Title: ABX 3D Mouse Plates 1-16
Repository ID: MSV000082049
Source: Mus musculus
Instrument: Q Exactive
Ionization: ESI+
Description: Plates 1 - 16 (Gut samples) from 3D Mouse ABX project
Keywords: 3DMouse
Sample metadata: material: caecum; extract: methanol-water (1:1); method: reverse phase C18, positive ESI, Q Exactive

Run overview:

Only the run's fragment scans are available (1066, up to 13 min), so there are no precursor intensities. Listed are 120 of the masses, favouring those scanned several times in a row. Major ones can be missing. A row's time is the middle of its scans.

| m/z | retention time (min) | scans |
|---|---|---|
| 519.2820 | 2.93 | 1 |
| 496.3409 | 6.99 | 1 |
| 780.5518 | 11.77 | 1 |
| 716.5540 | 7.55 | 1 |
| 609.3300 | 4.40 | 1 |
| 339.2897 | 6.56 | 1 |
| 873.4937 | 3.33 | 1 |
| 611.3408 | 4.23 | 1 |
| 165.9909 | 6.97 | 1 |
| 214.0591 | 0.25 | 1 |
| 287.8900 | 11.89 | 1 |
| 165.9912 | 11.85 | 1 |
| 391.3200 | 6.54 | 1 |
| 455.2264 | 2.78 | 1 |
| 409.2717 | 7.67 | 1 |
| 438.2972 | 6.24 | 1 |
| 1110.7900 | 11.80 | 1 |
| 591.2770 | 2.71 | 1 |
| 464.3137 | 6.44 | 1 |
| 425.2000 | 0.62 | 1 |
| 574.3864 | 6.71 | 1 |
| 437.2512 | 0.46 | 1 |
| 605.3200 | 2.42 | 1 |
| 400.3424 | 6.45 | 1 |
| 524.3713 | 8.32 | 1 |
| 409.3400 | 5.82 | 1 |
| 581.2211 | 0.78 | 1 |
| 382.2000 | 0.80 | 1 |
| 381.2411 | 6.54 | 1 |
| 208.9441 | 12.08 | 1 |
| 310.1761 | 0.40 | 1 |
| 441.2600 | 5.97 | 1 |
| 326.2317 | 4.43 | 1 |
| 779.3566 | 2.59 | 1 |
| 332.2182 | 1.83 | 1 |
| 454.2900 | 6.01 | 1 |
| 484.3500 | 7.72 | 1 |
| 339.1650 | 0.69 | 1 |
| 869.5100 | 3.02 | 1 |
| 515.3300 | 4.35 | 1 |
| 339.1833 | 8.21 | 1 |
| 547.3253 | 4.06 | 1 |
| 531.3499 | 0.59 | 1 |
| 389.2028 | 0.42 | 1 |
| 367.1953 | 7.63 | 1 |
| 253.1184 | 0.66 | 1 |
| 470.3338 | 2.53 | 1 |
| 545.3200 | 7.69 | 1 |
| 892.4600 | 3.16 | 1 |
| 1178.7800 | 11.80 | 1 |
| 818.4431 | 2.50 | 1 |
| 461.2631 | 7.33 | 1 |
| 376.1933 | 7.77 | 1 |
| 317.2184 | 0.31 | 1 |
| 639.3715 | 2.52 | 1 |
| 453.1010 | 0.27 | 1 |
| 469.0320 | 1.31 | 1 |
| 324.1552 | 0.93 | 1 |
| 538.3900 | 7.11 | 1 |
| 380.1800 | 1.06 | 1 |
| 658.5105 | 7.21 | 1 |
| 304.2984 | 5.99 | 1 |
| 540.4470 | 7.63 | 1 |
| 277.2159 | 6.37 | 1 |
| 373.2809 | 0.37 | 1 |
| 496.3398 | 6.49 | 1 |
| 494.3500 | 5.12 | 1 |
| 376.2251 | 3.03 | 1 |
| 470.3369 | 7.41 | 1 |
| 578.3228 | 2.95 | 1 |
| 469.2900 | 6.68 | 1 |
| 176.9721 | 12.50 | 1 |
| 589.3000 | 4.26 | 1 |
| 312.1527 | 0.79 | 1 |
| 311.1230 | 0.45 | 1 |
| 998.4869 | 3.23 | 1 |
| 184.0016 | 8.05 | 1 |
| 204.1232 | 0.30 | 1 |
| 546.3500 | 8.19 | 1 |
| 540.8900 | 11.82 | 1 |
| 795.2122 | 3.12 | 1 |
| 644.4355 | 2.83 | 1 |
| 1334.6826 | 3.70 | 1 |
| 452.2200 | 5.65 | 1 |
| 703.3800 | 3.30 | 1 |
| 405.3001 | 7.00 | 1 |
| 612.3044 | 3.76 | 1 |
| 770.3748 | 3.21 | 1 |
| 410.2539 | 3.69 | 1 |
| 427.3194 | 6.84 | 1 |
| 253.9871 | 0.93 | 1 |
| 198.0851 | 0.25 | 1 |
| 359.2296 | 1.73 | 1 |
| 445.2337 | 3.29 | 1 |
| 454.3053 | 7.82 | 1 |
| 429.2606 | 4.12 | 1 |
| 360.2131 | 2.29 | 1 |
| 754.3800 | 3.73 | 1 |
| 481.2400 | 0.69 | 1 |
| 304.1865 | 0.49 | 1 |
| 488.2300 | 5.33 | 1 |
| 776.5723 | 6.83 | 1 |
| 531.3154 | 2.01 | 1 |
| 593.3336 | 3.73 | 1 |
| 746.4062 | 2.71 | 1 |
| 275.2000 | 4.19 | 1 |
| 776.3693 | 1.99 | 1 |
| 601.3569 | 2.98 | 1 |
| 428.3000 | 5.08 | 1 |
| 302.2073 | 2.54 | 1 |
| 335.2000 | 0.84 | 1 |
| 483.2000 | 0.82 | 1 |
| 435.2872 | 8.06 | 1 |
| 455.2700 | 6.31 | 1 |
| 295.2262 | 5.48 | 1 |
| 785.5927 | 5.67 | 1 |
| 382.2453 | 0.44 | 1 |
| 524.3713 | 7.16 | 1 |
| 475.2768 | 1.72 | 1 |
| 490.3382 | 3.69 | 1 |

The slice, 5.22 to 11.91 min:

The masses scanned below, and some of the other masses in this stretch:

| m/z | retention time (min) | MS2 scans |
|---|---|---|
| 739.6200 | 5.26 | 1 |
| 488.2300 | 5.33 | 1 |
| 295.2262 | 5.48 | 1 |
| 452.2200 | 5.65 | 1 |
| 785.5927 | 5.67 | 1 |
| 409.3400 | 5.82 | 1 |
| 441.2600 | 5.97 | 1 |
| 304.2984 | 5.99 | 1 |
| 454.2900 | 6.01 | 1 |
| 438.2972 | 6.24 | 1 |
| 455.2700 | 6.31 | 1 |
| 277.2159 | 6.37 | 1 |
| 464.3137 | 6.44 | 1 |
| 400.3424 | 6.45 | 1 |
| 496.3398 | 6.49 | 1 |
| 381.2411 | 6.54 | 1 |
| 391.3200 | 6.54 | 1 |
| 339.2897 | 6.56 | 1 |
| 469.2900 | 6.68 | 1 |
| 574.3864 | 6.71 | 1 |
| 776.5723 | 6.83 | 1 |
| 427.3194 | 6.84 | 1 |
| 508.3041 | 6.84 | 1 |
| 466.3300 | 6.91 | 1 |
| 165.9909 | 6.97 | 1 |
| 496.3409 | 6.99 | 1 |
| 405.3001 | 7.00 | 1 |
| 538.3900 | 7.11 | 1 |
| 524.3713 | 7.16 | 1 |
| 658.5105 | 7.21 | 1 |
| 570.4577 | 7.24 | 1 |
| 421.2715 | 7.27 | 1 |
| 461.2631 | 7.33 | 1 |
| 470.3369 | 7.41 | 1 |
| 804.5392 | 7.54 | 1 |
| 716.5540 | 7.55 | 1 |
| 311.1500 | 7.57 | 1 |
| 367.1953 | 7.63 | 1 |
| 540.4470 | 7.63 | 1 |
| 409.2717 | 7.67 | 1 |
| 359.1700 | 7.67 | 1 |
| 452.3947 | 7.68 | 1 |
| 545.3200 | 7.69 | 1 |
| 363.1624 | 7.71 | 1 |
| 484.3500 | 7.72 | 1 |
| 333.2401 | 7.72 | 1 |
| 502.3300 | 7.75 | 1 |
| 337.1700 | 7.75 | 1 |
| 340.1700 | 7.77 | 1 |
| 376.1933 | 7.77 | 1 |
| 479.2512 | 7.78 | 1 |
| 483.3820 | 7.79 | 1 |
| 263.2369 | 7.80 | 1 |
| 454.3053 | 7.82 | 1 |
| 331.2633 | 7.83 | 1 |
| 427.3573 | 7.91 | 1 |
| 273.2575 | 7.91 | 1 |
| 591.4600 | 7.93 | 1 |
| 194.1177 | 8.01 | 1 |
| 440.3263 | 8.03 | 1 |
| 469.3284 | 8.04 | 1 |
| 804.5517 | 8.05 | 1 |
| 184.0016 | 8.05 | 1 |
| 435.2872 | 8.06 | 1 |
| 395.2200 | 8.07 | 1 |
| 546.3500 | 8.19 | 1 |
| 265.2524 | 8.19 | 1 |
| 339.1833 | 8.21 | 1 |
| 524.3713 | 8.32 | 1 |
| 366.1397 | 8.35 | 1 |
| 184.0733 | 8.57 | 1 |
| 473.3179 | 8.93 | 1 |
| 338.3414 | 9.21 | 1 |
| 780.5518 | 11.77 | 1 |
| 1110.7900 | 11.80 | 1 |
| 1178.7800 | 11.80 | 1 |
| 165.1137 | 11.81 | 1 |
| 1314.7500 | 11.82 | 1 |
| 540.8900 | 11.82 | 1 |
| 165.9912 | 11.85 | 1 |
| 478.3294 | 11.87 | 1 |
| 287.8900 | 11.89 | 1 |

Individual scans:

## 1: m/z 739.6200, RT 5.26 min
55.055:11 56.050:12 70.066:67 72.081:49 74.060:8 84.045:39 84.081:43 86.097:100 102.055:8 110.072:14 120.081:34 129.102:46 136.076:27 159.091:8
By mass alone: 136.076 C8H10NO+, 120.081 C8H10N+, 110.072 C5H8N3+, 102.055 C4H8NO2+, 86.097 C5H12N+, 84.081 C5H10N+, 84.045 C4H6NO+, 74.060 C3H8NO+, 72.081 C4H10N+, 70.066 C4H8N+, 56.050 C3H6N+, 55.055 C4H7+. Commonly read as 136.076 (tyrosine immonium), 120.081 (phenylalanine immonium), 86.097 (leucine or isoleucine immonium), though other structures fit.

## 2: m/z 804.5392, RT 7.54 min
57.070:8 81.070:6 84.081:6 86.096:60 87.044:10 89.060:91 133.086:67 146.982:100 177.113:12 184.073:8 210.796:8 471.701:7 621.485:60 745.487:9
By mass alone: 133.086 C6H13O3+, 89.060 C4H9O2+, 87.044 C4H7O2+, 86.096 C5H12N+, 84.081 C5H10N+, 81.070 C6H9+, 57.070 C4H9+. Commonly read as 133.086 (polyethylene glycol unit), 89.060 (polyethylene glycol unit), though other structures fit.

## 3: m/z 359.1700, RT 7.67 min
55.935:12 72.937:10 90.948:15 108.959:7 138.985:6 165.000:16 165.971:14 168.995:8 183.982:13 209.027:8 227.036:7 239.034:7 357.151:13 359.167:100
Probably not a sample metabolite as such: iron adduct ion, FeC17H35O2S+.

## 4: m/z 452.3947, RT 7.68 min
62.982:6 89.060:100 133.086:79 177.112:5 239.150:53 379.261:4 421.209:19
[M+NH4]+ of C24H50O6; probably CCCCCCCCCCCCCCOCCOCCOCCOCCOCCO or a near isomer. Class: Organooxygen compounds.
Peak assignments: 239.150 = C10H23O6+

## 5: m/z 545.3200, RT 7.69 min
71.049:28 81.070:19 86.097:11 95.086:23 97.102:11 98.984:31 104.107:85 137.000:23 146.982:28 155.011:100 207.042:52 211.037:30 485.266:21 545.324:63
By mass alone: 104.107 C5H14NO+, 97.102 C7H13+, 95.086 C7H11+, 86.097 C5H12N+, 81.070 C6H9+, 71.049 C4H7O+. Commonly read as 104.107 (choline), though other structures fit.

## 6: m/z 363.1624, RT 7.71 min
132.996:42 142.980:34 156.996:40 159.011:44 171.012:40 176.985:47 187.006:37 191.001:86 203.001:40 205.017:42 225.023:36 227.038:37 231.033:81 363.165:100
Formula candidates: C20H25ClFN2O+, score 0.22.

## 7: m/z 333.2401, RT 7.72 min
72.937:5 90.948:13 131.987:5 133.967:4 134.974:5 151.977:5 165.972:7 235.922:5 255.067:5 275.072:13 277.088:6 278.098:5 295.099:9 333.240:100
Composition C19H34NaO3+; not identified further. Another ion of the same compound would help confirm this.

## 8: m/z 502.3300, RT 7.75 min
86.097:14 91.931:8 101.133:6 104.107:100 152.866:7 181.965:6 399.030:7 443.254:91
Ion C24H50NNaO6P+, likely [M+Na]+ of C24H50NO6P; structure open. Class: Glycerophospholipids.
Peak assignments: 86.097 = C5H12N+; 101.133 = C7H17+; 104.107 = C5H14NO+; 443.254 = C21H41NaO6P+ (C3H9N lost)

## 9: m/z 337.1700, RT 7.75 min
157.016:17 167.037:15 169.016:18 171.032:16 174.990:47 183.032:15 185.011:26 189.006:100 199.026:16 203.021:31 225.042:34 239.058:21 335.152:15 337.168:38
Probably not a sample metabolite as such: nickel adduct ion, NiC15H35O2S+.

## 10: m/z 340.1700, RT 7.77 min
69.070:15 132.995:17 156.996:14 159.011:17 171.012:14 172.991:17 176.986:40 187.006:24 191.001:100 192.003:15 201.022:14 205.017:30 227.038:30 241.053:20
By mass alone: 69.070 C5H9+.

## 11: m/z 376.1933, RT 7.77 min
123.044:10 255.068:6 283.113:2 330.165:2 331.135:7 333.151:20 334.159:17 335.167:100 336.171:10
Formula candidates: C21H30NO3S+, score 0.16.

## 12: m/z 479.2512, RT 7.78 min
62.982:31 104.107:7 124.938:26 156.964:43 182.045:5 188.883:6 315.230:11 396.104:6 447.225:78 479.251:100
Neutral losses: CH4O to 447.225. By mass alone: 104.107 C5H14NO+.

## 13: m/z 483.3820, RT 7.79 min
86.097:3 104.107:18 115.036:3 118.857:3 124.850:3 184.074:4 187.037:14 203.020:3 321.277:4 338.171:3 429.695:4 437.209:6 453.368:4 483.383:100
By mass alone: 104.107 C5H14NO+, 86.097 C5H12N+. Commonly read as 104.107 (choline), though other structures fit.

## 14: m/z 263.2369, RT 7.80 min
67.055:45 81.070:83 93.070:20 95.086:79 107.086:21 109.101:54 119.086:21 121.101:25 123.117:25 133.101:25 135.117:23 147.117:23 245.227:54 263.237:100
Composition C18H31O+; not identified further. Class: Fatty Acyls.
Peak assignments: 67.055 = C5H7+; 81.070 = C6H9+; 93.070 = C7H9+; 95.086 = C7H11+; 107.086 = C8H11+; 109.101 = C8H13+; 119.086 = C9H11+; 121.101 = C9H13+; 123.117 = C9H15+; 133.101 = C10H13+; 135.117 = C10H15+; 147.117 = C11H15+; 245.227 = C18H29+ (H2O lost); 263.237 = precursor

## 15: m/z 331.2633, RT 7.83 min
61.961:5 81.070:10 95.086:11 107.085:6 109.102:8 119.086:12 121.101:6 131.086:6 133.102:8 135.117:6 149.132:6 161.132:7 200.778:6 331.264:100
Composition C22H35O2+; not identified further. Class: Fatty Acyls.
Peak assignments: 81.070 = C6H9+; 95.086 = C7H11+; 107.085 = C8H11+; 109.102 = C8H13+; 119.086 = C9H11+; 121.101 = C9H13+; 131.086 = C10H11+; 133.102 = C10H13+; 135.117 = C10H15+; 149.132 = C11H17+; 161.132 = C12H17+; 331.264 = precursor

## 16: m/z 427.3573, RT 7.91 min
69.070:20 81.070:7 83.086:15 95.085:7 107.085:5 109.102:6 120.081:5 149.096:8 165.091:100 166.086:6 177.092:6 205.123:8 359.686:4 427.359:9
Composition C29H47O2+; not identified further.
Peak assignments: 69.070 = C5H9+; 81.070 = C6H9+; 83.086 = C6H11+; 95.085 = C7H11+; 107.085 = C8H11+; 109.102 = C8H13+; 149.096 = C10H13O+; 165.091 = C10H13O2+; 205.123 = C13H17O2+; 427.359 = precursor

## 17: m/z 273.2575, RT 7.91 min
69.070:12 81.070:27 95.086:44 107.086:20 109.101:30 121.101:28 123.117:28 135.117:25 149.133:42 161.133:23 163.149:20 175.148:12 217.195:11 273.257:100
Composition C20H33+; not identified further.
Peak assignments: 69.070 = C5H9+; 81.070 = C6H9+; 95.086 = C7H11+; 107.086 = C8H11+; 109.101 = C8H13+; 121.101 = C9H13+; 123.117 = C9H15+; 135.117 = C10H15+; 149.133 = C11H17+; 161.133 = C12H17+; 163.149 = C12H19+; 175.148 = C13H19+ (C7H14 lost); 217.195 = C16H25+ (C4H8 lost); 273.257 = precursor

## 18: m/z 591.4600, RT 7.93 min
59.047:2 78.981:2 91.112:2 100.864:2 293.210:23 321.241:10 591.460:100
Tentative composition C34H64NaO6+. A better scan would help confirm this.
Possible structures for C34H64O6 [M+Na]+ (probability): 4,7-di(nonanoyloxy)heptyl nonanoate, CCCCCCCCC(=O)OCCCC(CCCOC(=O)CCCCCCCC)OC(=O)CCCCCCCC: 0.10; other: 0.90
Peak assignments: 293.210 = C16H30NaO3+; 321.241 = C18H34NaO3+; 591.460 = precursor

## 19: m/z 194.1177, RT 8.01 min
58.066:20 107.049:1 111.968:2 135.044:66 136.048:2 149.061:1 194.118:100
Tentatively (4-carboxyphenyl)methyl-trimethylazanium, C[N+](C)(C)Cc1ccc(C(=O)O)cc1 (C11H16NO2, [M]+).
Possible structures for C11H16NO2 [M]+ (probability): (4-carboxyphenyl)methyl-trimethylazanium, C[N+](C)(C)Cc1ccc(C(=O)O)cc1: 0.58; (3-carboxyphenyl)methyl-trimethylazanium, C[N+](C)(C)Cc1cccc(C(=O)O)c1: 0.06; other: 0.36
Peak assignments: 58.066 = C3H8N+; 135.044 = C8H7O2+ (C3H9N lost); 194.118 = precursor

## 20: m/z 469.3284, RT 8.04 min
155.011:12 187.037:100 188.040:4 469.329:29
Tentative composition C28H46NaO4+. A better scan would help confirm this.
Peak assignments: 187.037 = C9H8NaO3+; 469.329 = precursor

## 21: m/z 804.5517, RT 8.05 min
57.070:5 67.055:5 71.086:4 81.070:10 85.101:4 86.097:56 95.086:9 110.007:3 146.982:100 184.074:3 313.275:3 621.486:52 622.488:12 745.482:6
Tentatively the lipid PC 36:4 (C44H80NO8P, [M+Na]+).
Peak assignments: 57.070 = C4H9+; 67.055 = C5H7+; 81.070 = C6H9+; 85.101 = C6H13+; 86.097 = C5H12N+; 95.086 = C7H11+; 146.982 = C2H5NaO4P+; 745.482 = C41H71NaO8P+ (C3H9N lost)

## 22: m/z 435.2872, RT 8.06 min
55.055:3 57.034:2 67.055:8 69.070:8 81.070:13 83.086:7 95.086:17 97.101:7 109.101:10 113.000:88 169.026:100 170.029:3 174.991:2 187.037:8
Ion C22H44O6P+, likely [M+H]+ of C22H43O6P; structure open.
Possible structures for C22H43O6P [M+H]+ (probability): CCCCCCCCC=CCCCCCCC=COCC(O)COP(=O)(O)OC (in silico): 0.15; other: 0.85
Peak assignments: 67.055 = C5H7+; 69.070 = C5H9+; 81.070 = C6H9+; 83.086 = C6H11+; 95.086 = C7H11+; 97.101 = C7H13+; 109.101 = C8H13+; 113.000 = CH6O4P+; 169.026 = C4H10O5P+; 187.037 = C4H12O6P+

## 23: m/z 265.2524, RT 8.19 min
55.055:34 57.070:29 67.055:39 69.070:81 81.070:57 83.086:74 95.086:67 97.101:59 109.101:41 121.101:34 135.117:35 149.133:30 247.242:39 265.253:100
Composition C18H33O+; not identified further. Class: Fatty Acyls.
Peak assignments: 55.055 = C4H7+; 57.070 = C4H9+; 67.055 = C5H7+; 69.070 = C5H9+; 81.070 = C6H9+; 83.086 = C6H11+; 95.086 = C7H11+; 97.101 = C7H13+; 109.101 = C8H13+; 121.101 = C9H13+; 135.117 = C10H15+; 149.133 = C11H17+; 247.242 = C18H31+ (H2O lost); 265.253 = precursor

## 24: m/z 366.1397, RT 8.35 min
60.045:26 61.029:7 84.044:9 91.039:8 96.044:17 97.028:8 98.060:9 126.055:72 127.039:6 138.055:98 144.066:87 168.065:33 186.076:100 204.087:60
Composition C14H24NO10+; not identified further. Class: Organooxygen compounds.
Peak assignments: 60.045 = C2H6NO+; 61.029 = C2H5O2+; 84.044 = C4H6NO+; 91.039 = C3H7O3+; 96.044 = C5H6NO+; 97.028 = C5H5O2+; 98.060 = C5H8NO+; 126.055 = C6H8NO2+; 127.039 = C6H7O3+; 138.055 = C7H8NO2+; 144.066 = C6H10NO3+; 168.065 = C8H10NO3+; 186.076 = C8H12NO4+; 204.087 = C8H14NO5+

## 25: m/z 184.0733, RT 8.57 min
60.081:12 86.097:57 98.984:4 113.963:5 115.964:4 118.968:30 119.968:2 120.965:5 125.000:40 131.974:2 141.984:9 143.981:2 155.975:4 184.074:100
Composition C5H15NO4P+; not identified further. Class: Organonitrogen compounds.
Peak assignments: 60.081 = C3H10N+; 86.097 = C5H12N+ (H3PO4 lost); 98.984 = H4O4P+ (C5H11N lost); 125.000 = C2H6O4P+ (C3H9N lost); 184.074 = precursor

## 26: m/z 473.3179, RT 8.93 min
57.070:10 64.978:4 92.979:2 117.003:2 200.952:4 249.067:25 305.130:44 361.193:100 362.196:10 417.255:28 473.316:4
Ion C29H46O3P+, likely [M+H]+ of C29H45O3P; structure open.
Possible structures for C29H45O3P [M+H]+ (probability): CC(C)(C)c1ccc(OP(C)(=O)Oc2ccc(C(C)(C)C)cc2C(C)(C)C)c(C(C)(C)C)c1: 0.25; bis(2,4-ditert-butylphenyl) methyl phosphite, COP(Oc1ccc(C(C)(C)C)cc1C(C)(C)C)Oc1ccc(C(C)(C)C)cc1C(C)(C)C: 0.14; Cc1cc(C(C)(C)C)c(OP(O)Oc2ccc(C(C)(C)C)cc2C(C)(C)C)c(C(C)(C)C)c1: 0.11; other: 0.50
Peak assignments: 57.070 = C4H9+; 249.067 = C13H14O3P+; 305.130 = C17H22O3P+; 361.193 = C21H30O3P+; 417.255 = C25H38O3P+ (C4H8 lost); 473.316 = precursor

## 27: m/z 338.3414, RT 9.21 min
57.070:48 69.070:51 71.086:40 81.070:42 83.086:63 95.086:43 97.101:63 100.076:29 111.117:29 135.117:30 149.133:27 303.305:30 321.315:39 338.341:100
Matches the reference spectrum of FA 22:1 amide: C22H43NO, ion [M+H]+.
Peak assignments: 57.070 = C4H9+; 69.070 = C5H9+; 71.086 = C5H11+; 81.070 = C6H9+; 83.086 = C6H11+; 95.086 = C7H11+; 97.101 = C7H13+; 100.076 = C5H10NO+; 111.117 = C8H15+; 135.117 = C10H15+; 149.133 = C11H17+; 303.305 = C22H39+ (H2O + NH3 lost); 321.315 = C22H41O+ (NH3 lost); 338.341 = precursor

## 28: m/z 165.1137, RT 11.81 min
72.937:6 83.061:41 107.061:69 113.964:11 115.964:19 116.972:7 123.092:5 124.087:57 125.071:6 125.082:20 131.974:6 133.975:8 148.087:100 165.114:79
Composition C8H13N4+; not identified further.
Peak assignments: 83.061 = C4H7N2+ (C4H6N2 lost); 107.061 = C6H7N2+ (C2H6N2 lost); 123.092 = C7H11N2+ (CH2N2 lost); 124.087 = C6H10N3+ (C2H3N lost); 125.082 = C5H9N4+ (C3H4 lost); 148.087 = C8H10N3+ (NH3 lost); 165.114 = precursor

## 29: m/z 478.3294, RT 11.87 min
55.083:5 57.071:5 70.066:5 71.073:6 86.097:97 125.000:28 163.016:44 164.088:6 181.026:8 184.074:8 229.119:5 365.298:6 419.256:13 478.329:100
[M+H-H2O]+ of LPC 16:0, C24H50NO7P.
Peak assignments: 57.071 = C4H9+; 70.066 = C4H8N+; 86.097 = C5H12N+; 125.000 = C2H6O4P+; 163.016 = C5H8O4P+; 181.026 = C5H10O5P+; 184.074 = C5H15NO4P+; 419.256 = C21H40O6P+ (C3H9N lost); 478.329 = precursor

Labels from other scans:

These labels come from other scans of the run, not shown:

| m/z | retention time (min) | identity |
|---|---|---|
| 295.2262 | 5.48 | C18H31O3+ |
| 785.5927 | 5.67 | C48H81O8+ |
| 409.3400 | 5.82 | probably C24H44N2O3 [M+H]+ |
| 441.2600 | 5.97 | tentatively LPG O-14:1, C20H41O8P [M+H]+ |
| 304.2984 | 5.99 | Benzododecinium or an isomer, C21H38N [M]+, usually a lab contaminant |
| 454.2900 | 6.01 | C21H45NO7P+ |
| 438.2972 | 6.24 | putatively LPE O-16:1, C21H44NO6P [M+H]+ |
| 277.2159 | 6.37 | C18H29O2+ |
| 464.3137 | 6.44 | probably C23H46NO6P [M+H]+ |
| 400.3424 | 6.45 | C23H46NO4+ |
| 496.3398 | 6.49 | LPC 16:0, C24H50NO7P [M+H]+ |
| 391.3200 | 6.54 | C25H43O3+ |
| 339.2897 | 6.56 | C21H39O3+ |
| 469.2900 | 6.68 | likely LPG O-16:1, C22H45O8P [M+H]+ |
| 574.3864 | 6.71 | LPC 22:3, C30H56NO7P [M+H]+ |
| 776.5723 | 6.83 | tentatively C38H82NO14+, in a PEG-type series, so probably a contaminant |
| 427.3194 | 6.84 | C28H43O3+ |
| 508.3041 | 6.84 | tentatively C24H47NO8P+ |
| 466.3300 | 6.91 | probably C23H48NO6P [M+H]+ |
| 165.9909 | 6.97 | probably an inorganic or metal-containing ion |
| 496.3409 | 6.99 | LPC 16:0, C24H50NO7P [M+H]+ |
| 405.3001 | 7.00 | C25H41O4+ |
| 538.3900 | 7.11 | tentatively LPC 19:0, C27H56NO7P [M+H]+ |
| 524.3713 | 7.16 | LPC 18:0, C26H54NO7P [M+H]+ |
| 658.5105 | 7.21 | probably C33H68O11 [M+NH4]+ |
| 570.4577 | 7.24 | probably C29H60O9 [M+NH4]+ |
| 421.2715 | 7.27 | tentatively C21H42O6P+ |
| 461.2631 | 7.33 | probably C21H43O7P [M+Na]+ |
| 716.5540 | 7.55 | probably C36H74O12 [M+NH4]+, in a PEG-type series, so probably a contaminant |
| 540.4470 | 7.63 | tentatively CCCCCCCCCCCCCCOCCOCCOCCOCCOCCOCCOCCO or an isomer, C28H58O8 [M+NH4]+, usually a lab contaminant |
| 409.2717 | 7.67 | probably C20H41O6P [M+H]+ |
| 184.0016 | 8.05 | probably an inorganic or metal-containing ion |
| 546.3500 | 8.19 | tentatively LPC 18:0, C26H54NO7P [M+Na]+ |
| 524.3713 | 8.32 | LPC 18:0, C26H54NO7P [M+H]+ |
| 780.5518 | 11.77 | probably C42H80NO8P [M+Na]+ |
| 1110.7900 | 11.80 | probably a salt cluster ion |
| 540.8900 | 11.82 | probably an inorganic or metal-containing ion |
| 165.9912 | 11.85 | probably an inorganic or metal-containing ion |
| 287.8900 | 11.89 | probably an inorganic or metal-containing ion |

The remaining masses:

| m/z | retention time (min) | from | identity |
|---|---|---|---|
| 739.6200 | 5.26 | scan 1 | unlabelled |
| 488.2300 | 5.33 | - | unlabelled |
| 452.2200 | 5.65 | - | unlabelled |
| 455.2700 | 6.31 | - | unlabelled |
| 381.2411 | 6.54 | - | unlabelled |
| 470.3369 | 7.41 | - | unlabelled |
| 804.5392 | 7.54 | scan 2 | unlabelled |
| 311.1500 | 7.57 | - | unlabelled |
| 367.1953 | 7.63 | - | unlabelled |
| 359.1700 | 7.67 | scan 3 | probably an iron adduct ion |
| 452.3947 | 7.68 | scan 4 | likely CCCCCCCCCCCCCCOCCOCCOCCOCCOCCO or an isomer, C24H50O6 [M+NH4]+, usually a lab contaminant |
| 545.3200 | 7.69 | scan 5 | unlabelled |
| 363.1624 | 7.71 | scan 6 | unlabelled |
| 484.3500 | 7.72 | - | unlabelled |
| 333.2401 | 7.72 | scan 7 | probably C19H34NaO3+ |
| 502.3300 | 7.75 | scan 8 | probably C24H50NO6P [M+Na]+ |
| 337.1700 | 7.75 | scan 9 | probably a nickel adduct ion |
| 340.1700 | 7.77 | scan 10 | unlabelled |
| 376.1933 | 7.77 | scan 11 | unlabelled |
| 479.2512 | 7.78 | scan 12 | unlabelled |
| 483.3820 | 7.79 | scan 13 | unlabelled |
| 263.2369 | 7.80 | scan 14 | C18H31O+ |
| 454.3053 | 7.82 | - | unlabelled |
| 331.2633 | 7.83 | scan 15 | C22H35O2+ |
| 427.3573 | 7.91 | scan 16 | C29H47O2+ |
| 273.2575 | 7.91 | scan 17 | C20H33+ |
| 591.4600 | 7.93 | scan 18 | tentatively C34H64NaO6+ |
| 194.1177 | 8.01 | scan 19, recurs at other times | tentatively (4-carboxyphenyl)methyl-trimethylazanium, C11H16NO2 [M]+, usually a lab contaminant (perhaps background, or a peak's tail) |
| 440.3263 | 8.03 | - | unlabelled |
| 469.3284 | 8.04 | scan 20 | tentatively C28H46NaO4+ |
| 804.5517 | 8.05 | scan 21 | tentatively PC 36:4, C44H80NO8P [M+Na]+ |
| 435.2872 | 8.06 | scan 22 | probably C22H43O6P [M+H]+ |
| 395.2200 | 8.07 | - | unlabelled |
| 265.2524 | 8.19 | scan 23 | C18H33O+ |
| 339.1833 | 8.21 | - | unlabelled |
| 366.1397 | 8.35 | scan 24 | C14H24NO10+ |
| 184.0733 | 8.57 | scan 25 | C5H15NO4P+ |
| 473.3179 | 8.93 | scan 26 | probably C29H45O3P [M+H]+ |
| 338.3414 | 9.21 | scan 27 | putatively FA 22:1 amide, C22H43NO [M+H]+, usually a lab contaminant |
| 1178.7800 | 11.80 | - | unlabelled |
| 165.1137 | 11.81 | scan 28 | C8H13N4+ |
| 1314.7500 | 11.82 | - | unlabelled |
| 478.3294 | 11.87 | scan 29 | LPC 16:0, C24H50NO7P [M+H-H2O]+ |